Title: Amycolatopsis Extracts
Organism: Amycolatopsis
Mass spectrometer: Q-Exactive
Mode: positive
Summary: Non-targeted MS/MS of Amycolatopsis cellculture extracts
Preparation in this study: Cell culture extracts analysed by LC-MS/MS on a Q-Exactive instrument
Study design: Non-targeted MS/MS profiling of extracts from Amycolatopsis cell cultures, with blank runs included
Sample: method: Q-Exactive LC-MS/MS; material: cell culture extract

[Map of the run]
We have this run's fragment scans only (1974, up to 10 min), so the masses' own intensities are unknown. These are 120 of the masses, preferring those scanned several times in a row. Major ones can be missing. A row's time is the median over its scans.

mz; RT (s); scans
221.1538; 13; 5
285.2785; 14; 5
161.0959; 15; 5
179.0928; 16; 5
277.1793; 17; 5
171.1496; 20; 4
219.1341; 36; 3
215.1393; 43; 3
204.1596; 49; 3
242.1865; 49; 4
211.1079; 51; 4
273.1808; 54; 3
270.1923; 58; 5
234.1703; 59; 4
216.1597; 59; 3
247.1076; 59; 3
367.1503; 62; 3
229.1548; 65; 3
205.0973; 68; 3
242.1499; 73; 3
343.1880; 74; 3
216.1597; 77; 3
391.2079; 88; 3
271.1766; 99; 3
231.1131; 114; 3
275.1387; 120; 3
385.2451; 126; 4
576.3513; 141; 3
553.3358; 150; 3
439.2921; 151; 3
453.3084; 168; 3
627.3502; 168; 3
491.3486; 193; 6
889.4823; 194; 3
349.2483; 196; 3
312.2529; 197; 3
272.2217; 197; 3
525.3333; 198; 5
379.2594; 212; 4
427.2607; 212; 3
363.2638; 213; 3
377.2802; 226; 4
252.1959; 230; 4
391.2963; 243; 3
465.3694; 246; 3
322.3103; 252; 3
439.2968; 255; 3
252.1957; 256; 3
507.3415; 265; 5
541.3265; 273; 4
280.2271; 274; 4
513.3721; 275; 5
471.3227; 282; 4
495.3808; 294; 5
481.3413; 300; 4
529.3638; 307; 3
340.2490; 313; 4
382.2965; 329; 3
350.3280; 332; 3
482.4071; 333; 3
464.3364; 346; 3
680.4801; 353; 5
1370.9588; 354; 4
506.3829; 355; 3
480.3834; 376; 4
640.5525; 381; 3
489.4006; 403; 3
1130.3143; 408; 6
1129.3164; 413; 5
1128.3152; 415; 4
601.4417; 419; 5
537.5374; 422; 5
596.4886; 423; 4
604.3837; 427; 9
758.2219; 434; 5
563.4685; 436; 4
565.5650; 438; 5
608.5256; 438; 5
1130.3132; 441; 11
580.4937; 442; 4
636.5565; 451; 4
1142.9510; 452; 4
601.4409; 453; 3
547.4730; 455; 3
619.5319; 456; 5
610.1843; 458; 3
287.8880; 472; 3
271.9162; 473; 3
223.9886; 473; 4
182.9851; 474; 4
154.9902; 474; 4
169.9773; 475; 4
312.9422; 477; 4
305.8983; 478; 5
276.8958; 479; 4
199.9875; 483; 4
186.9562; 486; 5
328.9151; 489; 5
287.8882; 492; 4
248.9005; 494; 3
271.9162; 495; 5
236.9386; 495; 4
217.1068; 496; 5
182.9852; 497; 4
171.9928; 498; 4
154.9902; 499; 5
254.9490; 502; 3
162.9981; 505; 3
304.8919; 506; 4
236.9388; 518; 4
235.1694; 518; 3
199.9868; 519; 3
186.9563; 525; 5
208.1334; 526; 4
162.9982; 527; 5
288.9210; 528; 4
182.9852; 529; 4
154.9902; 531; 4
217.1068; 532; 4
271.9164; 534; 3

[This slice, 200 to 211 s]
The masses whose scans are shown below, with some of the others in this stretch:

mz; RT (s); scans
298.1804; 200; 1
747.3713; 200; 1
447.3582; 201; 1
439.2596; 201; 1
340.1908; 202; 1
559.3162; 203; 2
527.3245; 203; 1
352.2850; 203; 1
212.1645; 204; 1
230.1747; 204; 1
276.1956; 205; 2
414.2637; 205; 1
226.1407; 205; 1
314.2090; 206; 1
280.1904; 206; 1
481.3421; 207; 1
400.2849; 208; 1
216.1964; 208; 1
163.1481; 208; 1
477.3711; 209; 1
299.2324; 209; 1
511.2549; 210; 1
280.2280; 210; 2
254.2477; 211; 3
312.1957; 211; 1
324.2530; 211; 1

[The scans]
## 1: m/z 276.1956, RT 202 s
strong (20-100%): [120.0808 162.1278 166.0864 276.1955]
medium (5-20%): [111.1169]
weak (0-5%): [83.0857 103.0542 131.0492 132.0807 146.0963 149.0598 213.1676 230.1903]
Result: Ion C17H26NO2+, likely [M+H]+ of C17H25NO2; structure open. Estimated probability 0.99. Class: Carboxylic acids and derivatives.
Peak formulas, by exact mass:
m/z 111.1169 C8H15+
m/z 120.0808 C8H10N+
m/z 162.1278 C11H16N+
m/z 166.0864 C9H12NO2+
m/z 276.1955 C17H26NO2+ (precursor)
Possible structures for C17H25NO2 [M+H]+ (probability):
2-(cyclooctylamino)-3-phenylpropanoic acid, O=C(O)C(Cc1ccccc1)NC1CCCCCCC1, p=0.15
CC1CC(C)(C)CC1NC(Cc1ccccc1)C(=O)O, p=0.06
2-(6-methylhept-5-en-2-ylamino)-3-phenylpropanoic acid, CC(C)=CCCC(C)NC(Cc1ccccc1)C(=O)O, p=0.04
something else, p=0.75

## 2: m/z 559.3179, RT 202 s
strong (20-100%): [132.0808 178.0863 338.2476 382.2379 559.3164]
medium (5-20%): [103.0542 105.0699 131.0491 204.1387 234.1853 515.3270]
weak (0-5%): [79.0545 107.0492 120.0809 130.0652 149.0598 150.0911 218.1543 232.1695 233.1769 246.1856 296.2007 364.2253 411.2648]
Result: Tentative composition C34H43N2O5+. Estimated probability 0.58.
Peak formulas, by exact mass:
m/z 103.0542 C8H7+
m/z 105.0699 C8H9+
m/z 107.0492 C7H7O+
m/z 130.0652 C9H8N+
m/z 131.0491 C9H7O+
m/z 132.0808 C9H10N+
m/z 178.0863 C10H12NO2+
m/z 204.1387 C13H18NO+
m/z 234.1853 C15H24NO+
m/z 296.2007 C20H26NO+
m/z 338.2476 C23H32NO+
m/z 382.2379 C24H32NO3+
m/z 515.3270 C33H43N2O3+
m/z 559.3164 C34H43N2O5+ (precursor)

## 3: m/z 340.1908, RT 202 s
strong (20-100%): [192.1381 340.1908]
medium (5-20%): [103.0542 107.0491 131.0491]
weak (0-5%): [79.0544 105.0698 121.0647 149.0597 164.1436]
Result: Ion formula C21H26NO3+; adduct and structure open. Estimated probability 0.99.
Peak formulas, by exact mass:
m/z 79.0544 C6H7+
m/z 103.0542 C8H7+
m/z 107.0491 C7H7O+
m/z 131.0491 C9H7O+
m/z 149.0597 C9H9O2+
m/z 192.1381 C12H18NO+
m/z 340.1908 C21H26NO3+ (precursor)

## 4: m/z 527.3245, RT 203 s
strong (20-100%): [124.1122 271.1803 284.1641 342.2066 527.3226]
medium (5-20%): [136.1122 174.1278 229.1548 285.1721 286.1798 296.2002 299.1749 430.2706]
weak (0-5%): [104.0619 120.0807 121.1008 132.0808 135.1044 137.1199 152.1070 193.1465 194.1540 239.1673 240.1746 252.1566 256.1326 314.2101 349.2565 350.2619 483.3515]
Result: By mass alone: 174.1278 C12H16N+, 136.1122 C9H14N+, 124.1122 C8H14N+.

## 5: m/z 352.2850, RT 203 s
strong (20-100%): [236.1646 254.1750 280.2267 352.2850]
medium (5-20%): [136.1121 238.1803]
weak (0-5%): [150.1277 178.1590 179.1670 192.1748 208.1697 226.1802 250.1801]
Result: Ion formula C21H38NO3+; adduct and structure open. Estimated probability 0.98.
Peak formulas, by exact mass:
m/z 136.1121 C9H14N+
m/z 236.1646 C14H22NO2+
m/z 238.1803 C14H24NO2+
m/z 254.1750 C14H24NO3+
m/z 280.2267 C17H30NO2+
m/z 352.2850 C21H38NO3+ (precursor)

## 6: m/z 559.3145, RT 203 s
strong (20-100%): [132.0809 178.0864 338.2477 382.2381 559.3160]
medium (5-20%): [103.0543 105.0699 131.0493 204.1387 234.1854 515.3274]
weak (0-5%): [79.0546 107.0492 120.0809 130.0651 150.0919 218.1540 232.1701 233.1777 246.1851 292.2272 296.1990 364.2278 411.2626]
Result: Tentative composition C34H43N2O5+. Estimated probability 0.58.
Peak formulas, by exact mass:
m/z 103.0543 C8H7+
m/z 105.0699 C8H9+
m/z 107.0492 C7H7O+
m/z 131.0493 C9H7O+
m/z 132.0809 C9H10N+
m/z 178.0864 C10H12NO2+
m/z 204.1387 C13H18NO+
m/z 234.1854 C15H24NO+
m/z 338.2477 C23H32NO+
m/z 382.2381 C24H32NO3+
m/z 515.3274 C33H43N2O3+
m/z 559.3160 C34H43N2O5+ (precursor)

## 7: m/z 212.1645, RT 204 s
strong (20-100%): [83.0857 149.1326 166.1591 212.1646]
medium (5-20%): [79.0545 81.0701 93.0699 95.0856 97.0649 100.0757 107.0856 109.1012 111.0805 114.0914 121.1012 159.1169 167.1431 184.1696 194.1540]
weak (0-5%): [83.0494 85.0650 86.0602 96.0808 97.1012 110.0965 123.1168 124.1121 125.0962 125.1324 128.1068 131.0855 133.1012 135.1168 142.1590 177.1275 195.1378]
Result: Ion formula C12H22NO2+; adduct and structure open. Estimated probability 1.00.
Peak formulas, by exact mass:
m/z 79.0545 C6H7+
m/z 81.0701 C6H9+
m/z 83.0857 C6H11+
m/z 86.0602 C4H8NO+
m/z 93.0699 C7H9+
m/z 95.0856 C7H11+
m/z 96.0808 C6H10N+
m/z 97.0649 C6H9O+
m/z 97.1012 C7H13+
m/z 100.0757 C5H10NO+
m/z 107.0856 C8H11+
m/z 109.1012 C8H13+
m/z 110.0965 C7H12N+
m/z 111.0805 C7H11O+
m/z 114.0914 C6H12NO+
m/z 121.1012 C9H13+
m/z 125.1324 C9H17+
m/z 128.1068 C7H14NO+
m/z 135.1168 C10H15+
m/z 149.1326 C11H17+
m/z 159.1169 C12H15+
m/z 166.1591 C11H20N+
m/z 167.1431 C11H19O+
m/z 177.1275 C12H17O+
m/z 184.1696 C11H22NO+
m/z 194.1540 C12H20NO+
m/z 212.1646 C12H22NO2+ (precursor)

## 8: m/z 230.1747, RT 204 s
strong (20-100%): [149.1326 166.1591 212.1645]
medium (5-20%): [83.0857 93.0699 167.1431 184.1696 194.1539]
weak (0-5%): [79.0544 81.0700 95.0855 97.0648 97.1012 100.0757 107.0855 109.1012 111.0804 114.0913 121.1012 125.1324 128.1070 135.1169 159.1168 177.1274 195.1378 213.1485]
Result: Ion C12H24NO3+, likely [M+H]+ of C12H23NO3; structure open. Estimated probability 0.98. Class: Fatty Acyls.
Peak formulas, by exact mass:
m/z 81.0700 C6H9+
m/z 83.0857 C6H11+
m/z 93.0699 C7H9+
m/z 107.0855 C8H11+
m/z 149.1326 C11H17+
m/z 166.1591 C11H20N+
m/z 167.1431 C11H19O+
m/z 184.1696 C11H22NO+
m/z 194.1539 C12H20NO+
m/z 212.1645 C12H22NO2+
Possible structures for C12H23NO3 [M+H]+ (probability):
12-amino-12-oxododecanoic acid, NC(=O)CCCCCCCCCCC(=O)O (in silico), p=0.21
something else, p=0.79

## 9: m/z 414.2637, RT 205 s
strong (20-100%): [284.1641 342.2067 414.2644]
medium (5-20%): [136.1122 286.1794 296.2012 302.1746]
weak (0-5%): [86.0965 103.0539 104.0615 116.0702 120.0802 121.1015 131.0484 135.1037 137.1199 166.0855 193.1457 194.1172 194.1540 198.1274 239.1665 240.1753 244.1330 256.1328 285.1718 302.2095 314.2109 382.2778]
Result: Tentative composition C25H36NO4+. Estimated probability 0.83.
Peak formulas, by exact mass:
m/z 136.1122 C9H14N+
m/z 240.1753 C17H22N+
m/z 244.1330 C15H18NO2+
m/z 284.1641 C18H22NO2+
m/z 286.1794 C18H24NO2+
m/z 296.2012 C20H26NO+
m/z 302.1746 C18H24NO3+
m/z 342.2067 C21H28NO3+
m/z 414.2644 C25H36NO4+ (precursor)

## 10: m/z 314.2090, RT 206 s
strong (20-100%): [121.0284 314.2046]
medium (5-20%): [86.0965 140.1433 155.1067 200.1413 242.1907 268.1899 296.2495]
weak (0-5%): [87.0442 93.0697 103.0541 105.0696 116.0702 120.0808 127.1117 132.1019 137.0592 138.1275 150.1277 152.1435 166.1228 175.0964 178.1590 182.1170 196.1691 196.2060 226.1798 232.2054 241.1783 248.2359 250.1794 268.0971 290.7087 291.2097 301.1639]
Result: By mass alone: 152.1435 C10H18N+, 150.1277 C10H16N+, 140.1433 C9H18N+, 138.1275 C9H16N+, 120.0808 C8H10N+, 116.0702 C5H10NO2+, 105.0696 C8H9+, 93.0697 C7H9+, 87.0442 C4H7O2+, 86.0965 C5H12N+. Often a marker: 120.0808 (phenylalanine immonium), 86.0965 (leucine or isoleucine immonium); isomers are possible.

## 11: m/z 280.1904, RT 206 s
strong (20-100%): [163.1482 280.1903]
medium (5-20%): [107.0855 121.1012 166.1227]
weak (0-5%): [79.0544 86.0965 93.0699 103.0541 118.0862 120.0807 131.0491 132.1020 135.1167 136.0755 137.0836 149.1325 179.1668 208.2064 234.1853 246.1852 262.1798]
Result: Ion C16H26NO3+, likely [M+H]+ of C16H25NO3; structure open. Estimated probability 0.71.
Peak formulas, by exact mass:
m/z 79.0544 C6H7+
m/z 93.0699 C7H9+
m/z 103.0541 C8H7+
m/z 107.0855 C8H11+
m/z 118.0862 C5H12NO2+
m/z 120.0807 C8H10N+
m/z 121.1012 C9H13+
m/z 135.1167 C10H15+
m/z 149.1325 C11H17+
m/z 163.1482 C12H19+
m/z 166.1227 C10H16NO+
m/z 234.1853 C15H24NO+
m/z 280.1903 C16H26NO3+ (precursor)

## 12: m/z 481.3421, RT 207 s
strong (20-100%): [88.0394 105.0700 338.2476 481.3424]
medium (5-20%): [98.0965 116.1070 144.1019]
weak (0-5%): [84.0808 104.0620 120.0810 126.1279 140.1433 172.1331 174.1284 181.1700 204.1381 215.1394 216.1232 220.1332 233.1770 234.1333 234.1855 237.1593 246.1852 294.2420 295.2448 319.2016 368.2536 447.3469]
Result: Candidate ion formulas, none certain: C30H45N2O3+ 0.42. By mass alone: 105.0700 C8H9+, 98.0965 C6H12N+, 88.0394 C3H6NO2+.

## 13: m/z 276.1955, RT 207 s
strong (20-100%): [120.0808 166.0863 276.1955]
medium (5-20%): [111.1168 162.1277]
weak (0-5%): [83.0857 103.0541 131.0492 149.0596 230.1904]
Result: Ion C17H26NO2+, likely [M+H]+ of C17H25NO2; structure open. Estimated probability 0.99. Class: Carboxylic acids and derivatives.
Peak formulas, by exact mass:
m/z 111.1168 C8H15+
m/z 120.0808 C8H10N+
m/z 162.1277 C11H16N+
m/z 166.0863 C9H12NO2+
m/z 276.1955 C17H26NO2+ (precursor)
Possible structures for C17H25NO2 [M+H]+ (probability):
2-(cyclooctylamino)-3-phenylpropanoic acid, O=C(O)C(Cc1ccccc1)NC1CCCCCCC1, p=0.15
CC1CC(C)(C)CC1NC(Cc1ccccc1)C(=O)O, p=0.06
2-(6-methylhept-5-en-2-ylamino)-3-phenylpropanoic acid, CC(C)=CCCC(C)NC(Cc1ccccc1)C(=O)O, p=0.04
something else, p=0.75

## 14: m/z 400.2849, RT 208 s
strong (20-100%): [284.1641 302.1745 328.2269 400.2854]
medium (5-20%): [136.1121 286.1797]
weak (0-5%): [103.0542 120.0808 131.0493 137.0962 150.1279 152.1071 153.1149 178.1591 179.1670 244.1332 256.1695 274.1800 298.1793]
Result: Ion formula C25H38NO3+; adduct and structure open. Estimated probability 0.99.
Peak formulas, by exact mass:
m/z 136.1121 C9H14N+
m/z 284.1641 C18H22NO2+
m/z 286.1797 C18H24NO2+
m/z 302.1745 C18H24NO3+
m/z 328.2269 C21H30NO2+
m/z 400.2854 C25H38NO3+ (precursor)

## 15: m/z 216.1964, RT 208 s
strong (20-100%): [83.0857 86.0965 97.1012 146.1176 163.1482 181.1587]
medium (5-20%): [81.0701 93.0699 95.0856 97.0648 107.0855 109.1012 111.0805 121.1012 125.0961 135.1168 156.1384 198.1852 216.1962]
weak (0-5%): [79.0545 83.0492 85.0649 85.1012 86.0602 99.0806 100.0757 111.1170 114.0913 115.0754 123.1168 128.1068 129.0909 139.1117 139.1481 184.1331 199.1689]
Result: Ion formula C12H26NO2+; adduct and structure open. Estimated probability 0.99.
Peak formulas, by exact mass:
m/z 81.0701 C6H9+
m/z 83.0857 C6H11+
m/z 86.0965 C5H12N+
m/z 93.0699 C7H9+
m/z 95.0856 C7H11+
m/z 97.0648 C6H9O+
m/z 97.1012 C7H13+
m/z 100.0757 C5H10NO+
m/z 107.0855 C8H11+
m/z 109.1012 C8H13+
m/z 111.0805 C7H11O+
m/z 121.1012 C9H13+
m/z 123.1168 C9H15+
m/z 135.1168 C10H15+
m/z 139.1117 C9H15O+
m/z 146.1176 C7H16NO2+
m/z 156.1384 C9H18NO+
m/z 163.1482 C12H19+
m/z 181.1587 C12H21O+
m/z 198.1852 C12H24NO+
m/z 216.1962 C12H26NO2+ (precursor)

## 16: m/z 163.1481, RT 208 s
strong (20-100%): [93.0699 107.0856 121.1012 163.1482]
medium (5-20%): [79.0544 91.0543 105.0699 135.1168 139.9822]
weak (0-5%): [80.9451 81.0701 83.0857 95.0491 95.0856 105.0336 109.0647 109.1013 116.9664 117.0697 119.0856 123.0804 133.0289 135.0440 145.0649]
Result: Ion formula C12H19+; adduct and structure open. Estimated probability 1.00.
Peak formulas, by exact mass:
m/z 79.0544 C6H7+
m/z 91.0543 C7H7+
m/z 93.0699 C7H9+
m/z 105.0699 C8H9+
m/z 107.0856 C8H11+
m/z 121.1012 C9H13+
m/z 135.1168 C10H15+
m/z 163.1482 C12H19+ (precursor)

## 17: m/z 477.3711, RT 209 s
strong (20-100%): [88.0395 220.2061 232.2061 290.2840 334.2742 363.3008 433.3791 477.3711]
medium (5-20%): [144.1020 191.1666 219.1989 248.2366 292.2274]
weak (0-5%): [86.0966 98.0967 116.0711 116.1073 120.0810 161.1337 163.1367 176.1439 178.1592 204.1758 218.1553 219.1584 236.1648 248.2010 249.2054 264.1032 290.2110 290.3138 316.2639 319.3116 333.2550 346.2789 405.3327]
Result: Candidate ion formulas, none certain: C28H49N2O4+ 0.16. By mass alone: 98.0967 C6H12N+, 88.0395 C3H6NO2+.

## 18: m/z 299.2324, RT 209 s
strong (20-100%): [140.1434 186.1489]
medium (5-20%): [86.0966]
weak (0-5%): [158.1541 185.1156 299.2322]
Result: Candidate ion formulas, none certain: C16H31N2O3+ 0.70. The first would be C16H30N2O3 as [M+H]+. If C16H31N2O3+: assigned product ions: 186.1489 C10H20NO2+, 140.1434 C9H18N+, 86.0966 C5H12N+.

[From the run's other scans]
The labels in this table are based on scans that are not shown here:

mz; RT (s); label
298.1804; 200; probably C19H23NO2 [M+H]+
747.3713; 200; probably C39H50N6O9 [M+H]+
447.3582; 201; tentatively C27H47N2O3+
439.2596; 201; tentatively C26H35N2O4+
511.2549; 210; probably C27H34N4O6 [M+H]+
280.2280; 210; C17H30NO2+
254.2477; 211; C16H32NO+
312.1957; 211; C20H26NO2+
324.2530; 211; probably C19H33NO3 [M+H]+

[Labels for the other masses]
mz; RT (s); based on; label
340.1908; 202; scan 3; C21H26NO3+
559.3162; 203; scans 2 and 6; tentatively C34H43N2O5+
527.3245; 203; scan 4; not assigned
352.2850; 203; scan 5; C21H38NO3+
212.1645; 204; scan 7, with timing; probably [M+H-H2O]+ of the molecule that gives 230.1747 (C12H23NO3)
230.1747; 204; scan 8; probably C12H23NO3 [M+H]+
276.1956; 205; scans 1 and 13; probably C17H25NO2 [M+H]+
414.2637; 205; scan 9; tentatively C25H36NO4+
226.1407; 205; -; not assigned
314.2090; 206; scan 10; not assigned
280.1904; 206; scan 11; probably C16H25NO3 [M+H]+
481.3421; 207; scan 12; not assigned
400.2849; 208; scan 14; C25H38NO3+
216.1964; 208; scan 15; C12H26NO2+
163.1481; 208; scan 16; C12H19+
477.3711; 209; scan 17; not assigned
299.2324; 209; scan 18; not assigned

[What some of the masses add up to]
- At 204 s, 2 masses probably come from one molecule, C12H23NO3: 230.1747 [M+H]+ and 212.1645 [M+H-H2O]+.